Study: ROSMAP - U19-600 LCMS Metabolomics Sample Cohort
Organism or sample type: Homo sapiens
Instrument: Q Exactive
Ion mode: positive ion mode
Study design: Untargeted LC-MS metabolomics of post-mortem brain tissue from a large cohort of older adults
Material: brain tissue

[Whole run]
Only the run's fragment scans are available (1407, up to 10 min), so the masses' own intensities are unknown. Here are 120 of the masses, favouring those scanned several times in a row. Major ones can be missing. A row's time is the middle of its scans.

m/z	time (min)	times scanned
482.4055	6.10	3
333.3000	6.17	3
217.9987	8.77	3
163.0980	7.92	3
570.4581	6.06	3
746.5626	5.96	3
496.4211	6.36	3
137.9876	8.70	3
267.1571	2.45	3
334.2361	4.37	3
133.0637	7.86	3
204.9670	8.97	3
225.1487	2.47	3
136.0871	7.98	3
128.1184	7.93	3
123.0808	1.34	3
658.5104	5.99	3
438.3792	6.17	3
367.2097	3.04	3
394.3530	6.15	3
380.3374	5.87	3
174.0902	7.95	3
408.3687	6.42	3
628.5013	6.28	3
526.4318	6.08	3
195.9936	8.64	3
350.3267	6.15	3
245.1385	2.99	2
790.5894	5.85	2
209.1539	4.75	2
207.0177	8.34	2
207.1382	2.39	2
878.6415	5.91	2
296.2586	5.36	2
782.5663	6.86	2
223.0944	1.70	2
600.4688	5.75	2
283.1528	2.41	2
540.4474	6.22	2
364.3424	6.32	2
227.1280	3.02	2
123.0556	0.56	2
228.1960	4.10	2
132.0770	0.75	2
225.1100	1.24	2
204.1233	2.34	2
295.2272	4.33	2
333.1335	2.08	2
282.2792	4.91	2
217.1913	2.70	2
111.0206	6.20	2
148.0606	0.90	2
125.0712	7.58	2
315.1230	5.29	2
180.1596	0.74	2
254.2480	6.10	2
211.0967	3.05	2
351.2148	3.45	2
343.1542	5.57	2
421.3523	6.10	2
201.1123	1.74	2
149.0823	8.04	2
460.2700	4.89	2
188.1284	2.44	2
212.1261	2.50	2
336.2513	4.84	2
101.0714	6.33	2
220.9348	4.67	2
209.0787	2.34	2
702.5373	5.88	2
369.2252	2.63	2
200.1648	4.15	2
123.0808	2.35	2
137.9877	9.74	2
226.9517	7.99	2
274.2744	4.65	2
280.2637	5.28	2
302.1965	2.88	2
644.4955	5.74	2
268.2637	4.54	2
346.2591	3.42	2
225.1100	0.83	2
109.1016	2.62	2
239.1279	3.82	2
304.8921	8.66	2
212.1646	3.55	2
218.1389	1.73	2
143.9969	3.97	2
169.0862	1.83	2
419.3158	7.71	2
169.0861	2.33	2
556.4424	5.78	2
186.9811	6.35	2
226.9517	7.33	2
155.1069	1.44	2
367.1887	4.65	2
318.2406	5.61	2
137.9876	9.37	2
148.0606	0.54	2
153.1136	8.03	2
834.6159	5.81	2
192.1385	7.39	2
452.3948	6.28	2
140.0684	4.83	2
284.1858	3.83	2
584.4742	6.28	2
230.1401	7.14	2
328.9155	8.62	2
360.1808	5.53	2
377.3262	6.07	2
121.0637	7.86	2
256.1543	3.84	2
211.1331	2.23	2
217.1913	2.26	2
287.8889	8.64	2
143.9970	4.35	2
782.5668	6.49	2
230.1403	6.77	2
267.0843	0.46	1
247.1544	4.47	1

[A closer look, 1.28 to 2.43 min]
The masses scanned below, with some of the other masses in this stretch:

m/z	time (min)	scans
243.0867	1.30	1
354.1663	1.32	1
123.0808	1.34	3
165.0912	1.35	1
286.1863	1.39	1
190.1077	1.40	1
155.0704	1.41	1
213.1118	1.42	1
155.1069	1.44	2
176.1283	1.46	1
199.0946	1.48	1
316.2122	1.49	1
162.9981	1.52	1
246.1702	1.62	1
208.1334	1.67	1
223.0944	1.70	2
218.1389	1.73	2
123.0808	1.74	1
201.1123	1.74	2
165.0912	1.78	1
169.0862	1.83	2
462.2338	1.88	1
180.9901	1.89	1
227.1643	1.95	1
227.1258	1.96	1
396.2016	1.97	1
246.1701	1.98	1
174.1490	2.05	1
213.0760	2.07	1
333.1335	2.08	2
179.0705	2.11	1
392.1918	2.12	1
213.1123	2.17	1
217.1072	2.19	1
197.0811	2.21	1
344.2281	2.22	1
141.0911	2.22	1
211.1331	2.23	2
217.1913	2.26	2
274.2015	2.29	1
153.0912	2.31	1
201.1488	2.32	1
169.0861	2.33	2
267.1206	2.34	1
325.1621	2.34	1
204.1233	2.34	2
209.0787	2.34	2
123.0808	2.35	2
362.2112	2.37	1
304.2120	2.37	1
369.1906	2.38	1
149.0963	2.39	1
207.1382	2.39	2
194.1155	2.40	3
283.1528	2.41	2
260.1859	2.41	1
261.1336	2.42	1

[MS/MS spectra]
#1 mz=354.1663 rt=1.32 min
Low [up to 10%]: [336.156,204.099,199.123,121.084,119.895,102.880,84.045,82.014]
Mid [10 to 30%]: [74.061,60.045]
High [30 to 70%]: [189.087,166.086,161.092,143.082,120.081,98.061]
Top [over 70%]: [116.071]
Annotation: [M+H]+ of C16H23N3O6; probably Ser-Thr-Phe, CC(O)C(NC(=O)C(N)CO)C(=O)NC(Cc1ccccc1)C(=O)O or a near isomer. Class: Polypeptides.
Peaks: 60.045 = C2H6NO+; 74.061 = C3H8NO+; 84.045 = C4H6NO+; 98.061 = C5H8NO+; 116.071 = C5H10NO2+; 120.081 = C8H10N+; 143.082 = C6H11N2O2+; 161.092 = C6H13N2O3+ (loss of C10H11NO3); 166.086 = C9H12NO2+ (loss of C7H12N2O4); 189.087 = C7H13N2O4+ (loss of C9H11NO2); 199.123 = C13H15N2+ (loss of C3H9NO6); 204.099 = C7H14N3O4+ (loss of C9H10O2); 336.156 = C16H22N3O5+ (loss of H2O)

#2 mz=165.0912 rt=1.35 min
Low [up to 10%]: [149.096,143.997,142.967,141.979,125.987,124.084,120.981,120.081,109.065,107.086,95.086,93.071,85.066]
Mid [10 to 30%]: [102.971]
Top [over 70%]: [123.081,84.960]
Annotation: Composition C10H13O2+; not identified further. Much of the strong signal is not assigned to this ion.

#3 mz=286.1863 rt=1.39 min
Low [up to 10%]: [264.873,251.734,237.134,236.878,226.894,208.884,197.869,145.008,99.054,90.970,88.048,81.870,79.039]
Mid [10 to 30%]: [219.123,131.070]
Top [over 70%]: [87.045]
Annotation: Ion formula probably C11H28NO7+.
Possible structures for C11H24O7 [M+NH4]+ (probability): COC(O)COCCOCCOCCOCCO 15%; none of these 85%
Peaks: 87.045 = C4H7O2+; 131.070 = C6H11O3+; 219.123 = C10H19O5+

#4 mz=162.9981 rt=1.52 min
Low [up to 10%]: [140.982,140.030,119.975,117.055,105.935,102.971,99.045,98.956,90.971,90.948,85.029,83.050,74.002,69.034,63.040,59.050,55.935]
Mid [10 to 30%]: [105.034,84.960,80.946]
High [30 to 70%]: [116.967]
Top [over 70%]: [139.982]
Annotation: Reads as inorganic or metal-containing ion. This scan alone may not settle the call.

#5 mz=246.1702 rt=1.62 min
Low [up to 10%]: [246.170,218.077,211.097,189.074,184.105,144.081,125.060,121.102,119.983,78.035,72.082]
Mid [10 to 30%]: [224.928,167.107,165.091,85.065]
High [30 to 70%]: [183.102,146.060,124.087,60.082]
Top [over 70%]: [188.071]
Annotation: Composition C12H24NO4+; not identified further. This scan alone may not settle the call.

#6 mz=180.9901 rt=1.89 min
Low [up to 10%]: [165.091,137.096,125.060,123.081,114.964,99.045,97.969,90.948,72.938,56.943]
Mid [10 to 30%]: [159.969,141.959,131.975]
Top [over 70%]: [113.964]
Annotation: Reads as inorganic or metal-containing ion. This scan alone may not settle the call.

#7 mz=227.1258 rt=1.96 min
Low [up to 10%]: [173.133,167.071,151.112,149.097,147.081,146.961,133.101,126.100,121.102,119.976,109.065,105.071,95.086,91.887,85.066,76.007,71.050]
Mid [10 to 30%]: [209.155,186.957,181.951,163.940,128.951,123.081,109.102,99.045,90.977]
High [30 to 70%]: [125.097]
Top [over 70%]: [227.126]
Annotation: Ion formula probably C10H20NaO4+. The call may need more than this one scan.

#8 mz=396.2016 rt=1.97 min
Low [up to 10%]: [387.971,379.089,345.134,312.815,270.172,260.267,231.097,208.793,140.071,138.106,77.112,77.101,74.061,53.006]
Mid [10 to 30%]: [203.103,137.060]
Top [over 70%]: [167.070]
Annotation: Likely formula C20H26O7 ([M+NH4]+, ion C20H30NO7+).
Peaks: 137.060 = C8H9O2+; 167.070 = C9H11O3+; 270.172 = C14H24NO4+ (loss of C6H6O3)

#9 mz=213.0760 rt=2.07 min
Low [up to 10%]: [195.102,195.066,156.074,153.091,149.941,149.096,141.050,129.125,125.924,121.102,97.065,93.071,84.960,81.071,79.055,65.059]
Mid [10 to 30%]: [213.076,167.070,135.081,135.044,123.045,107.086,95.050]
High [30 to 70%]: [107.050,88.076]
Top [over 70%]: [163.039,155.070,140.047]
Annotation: Likely Danielone, COc1cc(C(=O)CO)cc(OC)c1O (C10H12O5, [M+H]+). Class: Organooxygen compounds.
Possible structures for C10H12O5 [M+H]+ (probability): Danielone, COc1cc(C(=O)CO)cc(OC)c1O 74%; none of these 26%
Peaks: 79.055 = C6H7+ (loss of C4H6O5); 81.071 = C6H9+ (loss of C4H4O5); 93.071 = C7H9+ (loss of C3H4O5); 95.050 = C6H7O+ (loss of C4H6O4); 97.065 = C6H9O+ (loss of C4H4O4); 107.050 = C7H7O+ (loss of C3H6O4); 107.086 = C8H11+ (loss of C2H2O5); 123.045 = C7H7O2+ (loss of C3H6O3); 135.044 = C8H7O2+ methylenedioxybenzyl or methoxybenzoyl; 135.081 = C9H11O+ (loss of CH2O4); 140.047 = C7H8O3+•; 155.070 = C8H11O3+ (piece *c1cc(OC)c(O)c(OC)c1); 163.039 = C9H7O3+; 167.070 = C9H11O3+ (loss of CH2O2); 195.066 = C10H11O4+ (loss of H2O); 213.076 = precursor

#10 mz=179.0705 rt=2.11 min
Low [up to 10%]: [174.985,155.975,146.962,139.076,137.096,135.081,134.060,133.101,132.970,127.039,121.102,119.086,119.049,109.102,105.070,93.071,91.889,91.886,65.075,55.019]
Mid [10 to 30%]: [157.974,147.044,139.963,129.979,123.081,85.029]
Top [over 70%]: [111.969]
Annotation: Ion formula probably C10H11O3+. This scan alone may not settle the call. Much of the strong signal is not assigned to this ion.

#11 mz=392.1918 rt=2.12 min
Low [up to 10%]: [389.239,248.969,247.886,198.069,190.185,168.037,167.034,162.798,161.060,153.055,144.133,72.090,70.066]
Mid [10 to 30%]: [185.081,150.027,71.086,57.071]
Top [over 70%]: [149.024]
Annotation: Ion formula probably C17H30NO9+.
Peaks: 57.071 = C4H9+; 71.086 = C5H11+; 149.024 = C8H5O3+; 167.034 = C8H7O4+; 185.081 = C9H13O4+

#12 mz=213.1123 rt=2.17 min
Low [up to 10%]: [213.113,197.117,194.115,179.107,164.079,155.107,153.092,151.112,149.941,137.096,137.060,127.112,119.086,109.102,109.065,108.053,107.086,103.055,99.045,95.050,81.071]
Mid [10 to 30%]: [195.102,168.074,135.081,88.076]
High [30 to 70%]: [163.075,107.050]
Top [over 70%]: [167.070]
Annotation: Tentatively 4-(3-hydroxypropyl)-2,6-dimethoxyphenol, COc1cc(CCCO)cc(OC)c1O (C11H16O4, [M+H]+). Class: Phenols.
Possible structures for C11H16O4 [M+H]+ (probability): 4-(3-hydroxypropyl)-2,6-dimethoxyphenol, COc1cc(CCCO)cc(OC)c1O 66%; none of these 34%
Peaks: 81.071 = C6H9+ (loss of C5H8O4); 95.050 = C6H7O+ (loss of C5H10O3); 99.045 = C5H7O2+ (loss of C6H10O2); 103.055 = C8H7+; 107.050 = C7H7O+ (loss of C4H10O3); 107.086 = C8H11+ (loss of C3H6O4); 109.065 = C7H9O+ (loss of C4H8O3); 119.086 = C9H11+ (loss of C2H6O4); 127.112 = C8H15O+ (loss of C3H2O3); 135.081 = C9H11O+ (loss of C2H6O3); 151.112 = C10H15O+ (loss of CH2O3); 155.107 = C9H15O2+ (loss of C2H2O2); 163.075 = C10H11O2+; 167.070 = C9H11O3+ (loss of C2H6O); 195.102 = C11H15O3+ (loss of H2O); 213.113 = precursor

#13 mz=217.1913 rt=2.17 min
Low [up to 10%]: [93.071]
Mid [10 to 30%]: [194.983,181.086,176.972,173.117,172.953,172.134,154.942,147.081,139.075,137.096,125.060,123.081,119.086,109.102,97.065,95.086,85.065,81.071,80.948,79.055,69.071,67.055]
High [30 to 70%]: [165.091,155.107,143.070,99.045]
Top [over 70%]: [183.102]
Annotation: Ion formula probably C11H25N2O2+. Another ion of the same compound would help confirm this. Much of the strong signal is not assigned to this ion.

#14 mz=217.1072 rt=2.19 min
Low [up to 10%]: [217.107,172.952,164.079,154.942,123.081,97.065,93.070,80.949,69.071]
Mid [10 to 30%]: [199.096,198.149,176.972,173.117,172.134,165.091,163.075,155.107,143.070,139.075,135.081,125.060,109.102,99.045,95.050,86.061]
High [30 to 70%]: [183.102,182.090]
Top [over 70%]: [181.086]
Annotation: Likely formula C10H16O5 ([M+H]+, ion C10H17O5+).
Peaks: 69.071 = C5H9+ (loss of C5H8O5); 93.070 = C7H9+ (loss of C3H8O5); 95.050 = C6H7O+ (loss of C4H10O4); 97.065 = C6H9O+ (loss of C4H8O4); 99.045 = C5H7O2+ (loss of C5H10O3); 109.102 = C8H13+ (loss of C2H4O5); 123.081 = C8H11O+ (loss of C2H6O4); 125.060 = C7H9O2+ (loss of C3H8O3); 135.081 = C9H11O+; 139.075 = C8H11O2+ (loss of C2H6O3); 143.070 = C7H11O3+ (loss of C3H6O2); 155.107 = C9H15O2+ (loss of CH2O3); 163.075 = C10H11O2+ (loss of 3 H2O); 173.117 = C9H17O3+ (loss of CO2); 181.086 = C10H13O3+ (loss of 2 H2O); 199.096 = C10H15O4+ (loss of H2O); 217.107 = precursor

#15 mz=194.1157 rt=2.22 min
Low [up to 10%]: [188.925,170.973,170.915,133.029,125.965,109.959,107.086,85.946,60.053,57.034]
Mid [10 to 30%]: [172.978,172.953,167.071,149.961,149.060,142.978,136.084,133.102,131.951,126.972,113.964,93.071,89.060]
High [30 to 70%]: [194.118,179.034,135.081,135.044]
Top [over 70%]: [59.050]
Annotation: Reads as inorganic or metal-containing ion. This scan alone may not settle the call.

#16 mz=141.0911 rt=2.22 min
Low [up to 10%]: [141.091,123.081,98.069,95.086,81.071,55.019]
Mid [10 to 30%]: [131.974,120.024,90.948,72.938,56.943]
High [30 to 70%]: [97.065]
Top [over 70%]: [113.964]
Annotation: Composition C8H13O2+; not identified further. Much of the strong signal is not assigned to this ion.

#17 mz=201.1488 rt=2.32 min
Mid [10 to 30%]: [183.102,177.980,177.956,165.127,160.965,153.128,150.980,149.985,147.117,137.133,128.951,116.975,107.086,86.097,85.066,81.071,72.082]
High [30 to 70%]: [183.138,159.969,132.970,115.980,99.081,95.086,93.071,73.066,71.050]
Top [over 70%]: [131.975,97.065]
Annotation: Precursor loses H2O to 183.138, 2 H2O to 165.127, 3 H2O to 147.117, CH2O2 + H2O to 137.133. Fragments with one fitting formula: 153.128 C10H17O+, 137.133 C10H17+, 99.081 C6H11O+, 97.065 C6H9O+, 95.086 C7H11+, 85.066 C5H9O+, 81.071 C6H9+.

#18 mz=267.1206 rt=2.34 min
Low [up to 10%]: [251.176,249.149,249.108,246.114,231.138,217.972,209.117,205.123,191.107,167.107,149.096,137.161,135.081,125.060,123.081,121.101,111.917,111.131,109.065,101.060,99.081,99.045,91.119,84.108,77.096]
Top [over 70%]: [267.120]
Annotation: Likely formula C12H20O5 ([M+Na]+, ion C12H20NaO5+). This scan alone may not settle the call.
Peaks: 99.045 = C5H7O2+ (loss of C7H13NaO3); 99.081 = C6H11O+ (loss of C6H9NaO4); 101.060 = C5H9O2+ (loss of C7H11NaO3); 109.065 = C7H9O+ (loss of C5H11NaO4); 121.101 = C9H13+ (loss of C3H7NaO5); 123.081 = C8H11O+ (loss of C4H9NaO4); 125.060 = C7H9O2+ (loss of C5H11NaO3); 135.081 = C9H11O+; 149.096 = C10H13O+; 167.107 = C10H15O2+ (loss of C2H5NaO3); 191.107 = C12H15O2+; 209.117 = C12H17O3+; 267.120 = precursor

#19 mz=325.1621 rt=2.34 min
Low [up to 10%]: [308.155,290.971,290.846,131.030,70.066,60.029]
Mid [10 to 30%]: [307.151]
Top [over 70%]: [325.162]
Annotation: Precursor loses H2O to 307.151.

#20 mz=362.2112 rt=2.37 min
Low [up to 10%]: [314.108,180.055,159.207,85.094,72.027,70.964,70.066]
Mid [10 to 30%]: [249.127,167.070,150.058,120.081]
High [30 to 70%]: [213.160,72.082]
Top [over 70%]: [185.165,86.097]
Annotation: Likely formula C16H31N3O4S ([M+H]+, ion C16H32N3O4S+). Class: Polypeptides.
Possible structures for C16H31N3O4S [M+H]+ (probability): Ile-Val-Met, CCC(C)C(N)C(=O)NC(C(=O)NC(CCSC)C(=O)O)C(C)C 19%; Leu-Val-Met, CSCCC(NC(=O)C(NC(=O)C(N)CC(C)C)C(C)C)C(=O)O 5%; Val-Ile-Met, CCC(C)C(NC(=O)C(N)C(C)C)C(=O)NC(CCSC)C(=O)O 4%; none of these 72%
Peaks: 70.066 = C4H8N+; 72.082 = C4H10N+; 86.097 = C5H12N+; 120.081 = C8H10N+; 150.058 = C5H12NO2S+; 167.070 = C9H11O3+; 185.165 = C10H21N2O+ (loss of C6H11NO3S); 213.160 = C11H21N2O2+ (loss of C5H11NO2S); 249.127 = C10H21N2O3S+ (loss of C6H11NO)

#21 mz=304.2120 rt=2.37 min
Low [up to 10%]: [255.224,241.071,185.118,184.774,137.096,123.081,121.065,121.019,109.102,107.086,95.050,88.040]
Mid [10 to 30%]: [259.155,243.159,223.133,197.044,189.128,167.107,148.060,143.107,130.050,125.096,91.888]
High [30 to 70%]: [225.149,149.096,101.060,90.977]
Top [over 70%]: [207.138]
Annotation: Likely formula C15H26O5 ([M+NH4]+, ion C15H30NO5+).
Peaks: 95.050 = C6H7O+; 101.060 = C5H9O2+; 107.086 = C8H11+; 109.102 = C8H13+ (loss of C7H17NO5); 121.065 = C8H9O+; 123.081 = C8H11O+; 125.096 = C8H13O+ (loss of C7H17NO4); 137.096 = C9H13O+; 143.107 = C8H15O2+ (loss of C7H15NO3); 149.096 = C10H13O+; 167.107 = C10H15O2+; 185.118 = C10H17O3+ (loss of C5H13NO2); 189.128 = C13H17O+; 207.138 = C13H19O2+; 223.133 = C13H19O3+; 225.149 = C13H21O3+; 243.159 = C13H23O4+ (loss of C2H7NO); 259.155 = C13H23O5+ (loss of C2H7N)

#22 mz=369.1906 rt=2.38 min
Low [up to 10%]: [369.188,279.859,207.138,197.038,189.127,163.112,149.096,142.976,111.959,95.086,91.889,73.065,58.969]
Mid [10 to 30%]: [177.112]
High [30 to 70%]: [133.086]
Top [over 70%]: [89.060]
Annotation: Ion formula probably C19H29O7+. Another ion of the same compound would help confirm this.
Peaks: 89.060 = C4H9O2+; 95.086 = C7H11+; 133.086 = C6H13O3+; 149.096 = C10H13O+; 177.112 = C8H17O4+ (loss of C11H12O3); 189.127 = C13H17O+ (loss of C6H12O6); 207.138 = C13H19O2+ (loss of C6H10O5); 369.188 = precursor

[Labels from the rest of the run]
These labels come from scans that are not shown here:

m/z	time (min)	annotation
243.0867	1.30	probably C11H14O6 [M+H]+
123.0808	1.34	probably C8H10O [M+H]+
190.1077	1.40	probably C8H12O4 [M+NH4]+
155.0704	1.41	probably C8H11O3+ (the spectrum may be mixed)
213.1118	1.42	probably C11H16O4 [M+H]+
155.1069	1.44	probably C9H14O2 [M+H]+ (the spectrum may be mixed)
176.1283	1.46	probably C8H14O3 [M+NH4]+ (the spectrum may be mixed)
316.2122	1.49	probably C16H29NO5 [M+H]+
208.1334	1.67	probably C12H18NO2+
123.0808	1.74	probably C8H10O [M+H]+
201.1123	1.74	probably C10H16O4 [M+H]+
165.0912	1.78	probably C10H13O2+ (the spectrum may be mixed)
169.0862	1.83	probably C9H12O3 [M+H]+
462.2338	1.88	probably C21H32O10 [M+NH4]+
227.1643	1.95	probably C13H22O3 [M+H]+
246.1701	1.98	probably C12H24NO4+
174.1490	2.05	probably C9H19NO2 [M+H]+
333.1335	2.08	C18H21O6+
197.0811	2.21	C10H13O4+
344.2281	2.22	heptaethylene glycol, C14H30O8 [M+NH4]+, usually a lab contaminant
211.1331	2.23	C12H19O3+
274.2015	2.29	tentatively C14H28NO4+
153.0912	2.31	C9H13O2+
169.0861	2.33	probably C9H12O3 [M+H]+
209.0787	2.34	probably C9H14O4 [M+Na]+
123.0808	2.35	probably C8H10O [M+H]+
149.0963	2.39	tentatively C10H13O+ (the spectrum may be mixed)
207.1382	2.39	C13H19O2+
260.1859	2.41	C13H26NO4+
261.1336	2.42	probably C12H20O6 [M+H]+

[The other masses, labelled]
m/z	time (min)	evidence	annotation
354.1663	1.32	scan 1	likely Ser-Thr-Phe or an isomer, C16H23N3O6 [M+H]+
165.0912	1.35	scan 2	probably C10H13O2+ (the spectrum may be mixed)
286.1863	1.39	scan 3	tentatively C11H28NO7+
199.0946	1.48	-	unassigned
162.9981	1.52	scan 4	probably an inorganic or metal-containing ion
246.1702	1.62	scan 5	probably C12H24NO4+
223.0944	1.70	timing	probably [M+Na]+ of the molecule that gives 201.1123 (C10H16O4)
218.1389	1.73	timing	probably [M+NH4]+ of the molecule that gives 201.1123 (C10H16O4)
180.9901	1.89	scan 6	probably an inorganic or metal-containing ion
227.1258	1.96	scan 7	tentatively C10H20NaO4+
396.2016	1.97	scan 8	probably C20H26O7 [M+NH4]+
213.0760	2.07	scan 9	likely Danielone, C10H12O5 [M+H]+
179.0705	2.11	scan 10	tentatively C10H11O3+ (the spectrum may be mixed)
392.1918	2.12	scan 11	tentatively C17H30NO9+
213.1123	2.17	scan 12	tentatively 4-(3-hydroxypropyl)-2,6-dimethoxyphenol, C11H16O4 [M+H]+
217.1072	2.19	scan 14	probably C10H16O5 [M+H]+
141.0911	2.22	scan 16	probably C8H13O2+ (the spectrum may be mixed)
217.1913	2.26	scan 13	tentatively C11H25N2O2+ (the spectrum may be mixed)
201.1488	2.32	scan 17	unassigned
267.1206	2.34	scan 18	probably C12H20O5 [M+Na]+
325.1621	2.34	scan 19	unassigned
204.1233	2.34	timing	probably [M+NH4]+ of the molecule that gives 209.0787 (C9H14O4)
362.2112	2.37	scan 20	probably C16H31N3O4S [M+H]+
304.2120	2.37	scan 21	probably C15H26O5 [M+NH4]+
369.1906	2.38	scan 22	tentatively C19H29O7+
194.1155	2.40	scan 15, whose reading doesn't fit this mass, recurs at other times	unassigned (perhaps background, or a peak's tail)
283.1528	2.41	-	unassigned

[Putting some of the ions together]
- At 1.74 min, 3 masses probably come from one molecule, C10H16O4: 201.1123 [M+H]+, 223.0944 [M+Na]+ and 218.1389 [M+NH4]+.
- At 2.34 min, 2 masses probably come from one molecule, C9H14O4: 209.0787 [M+Na]+ and 204.1233 [M+NH4]+.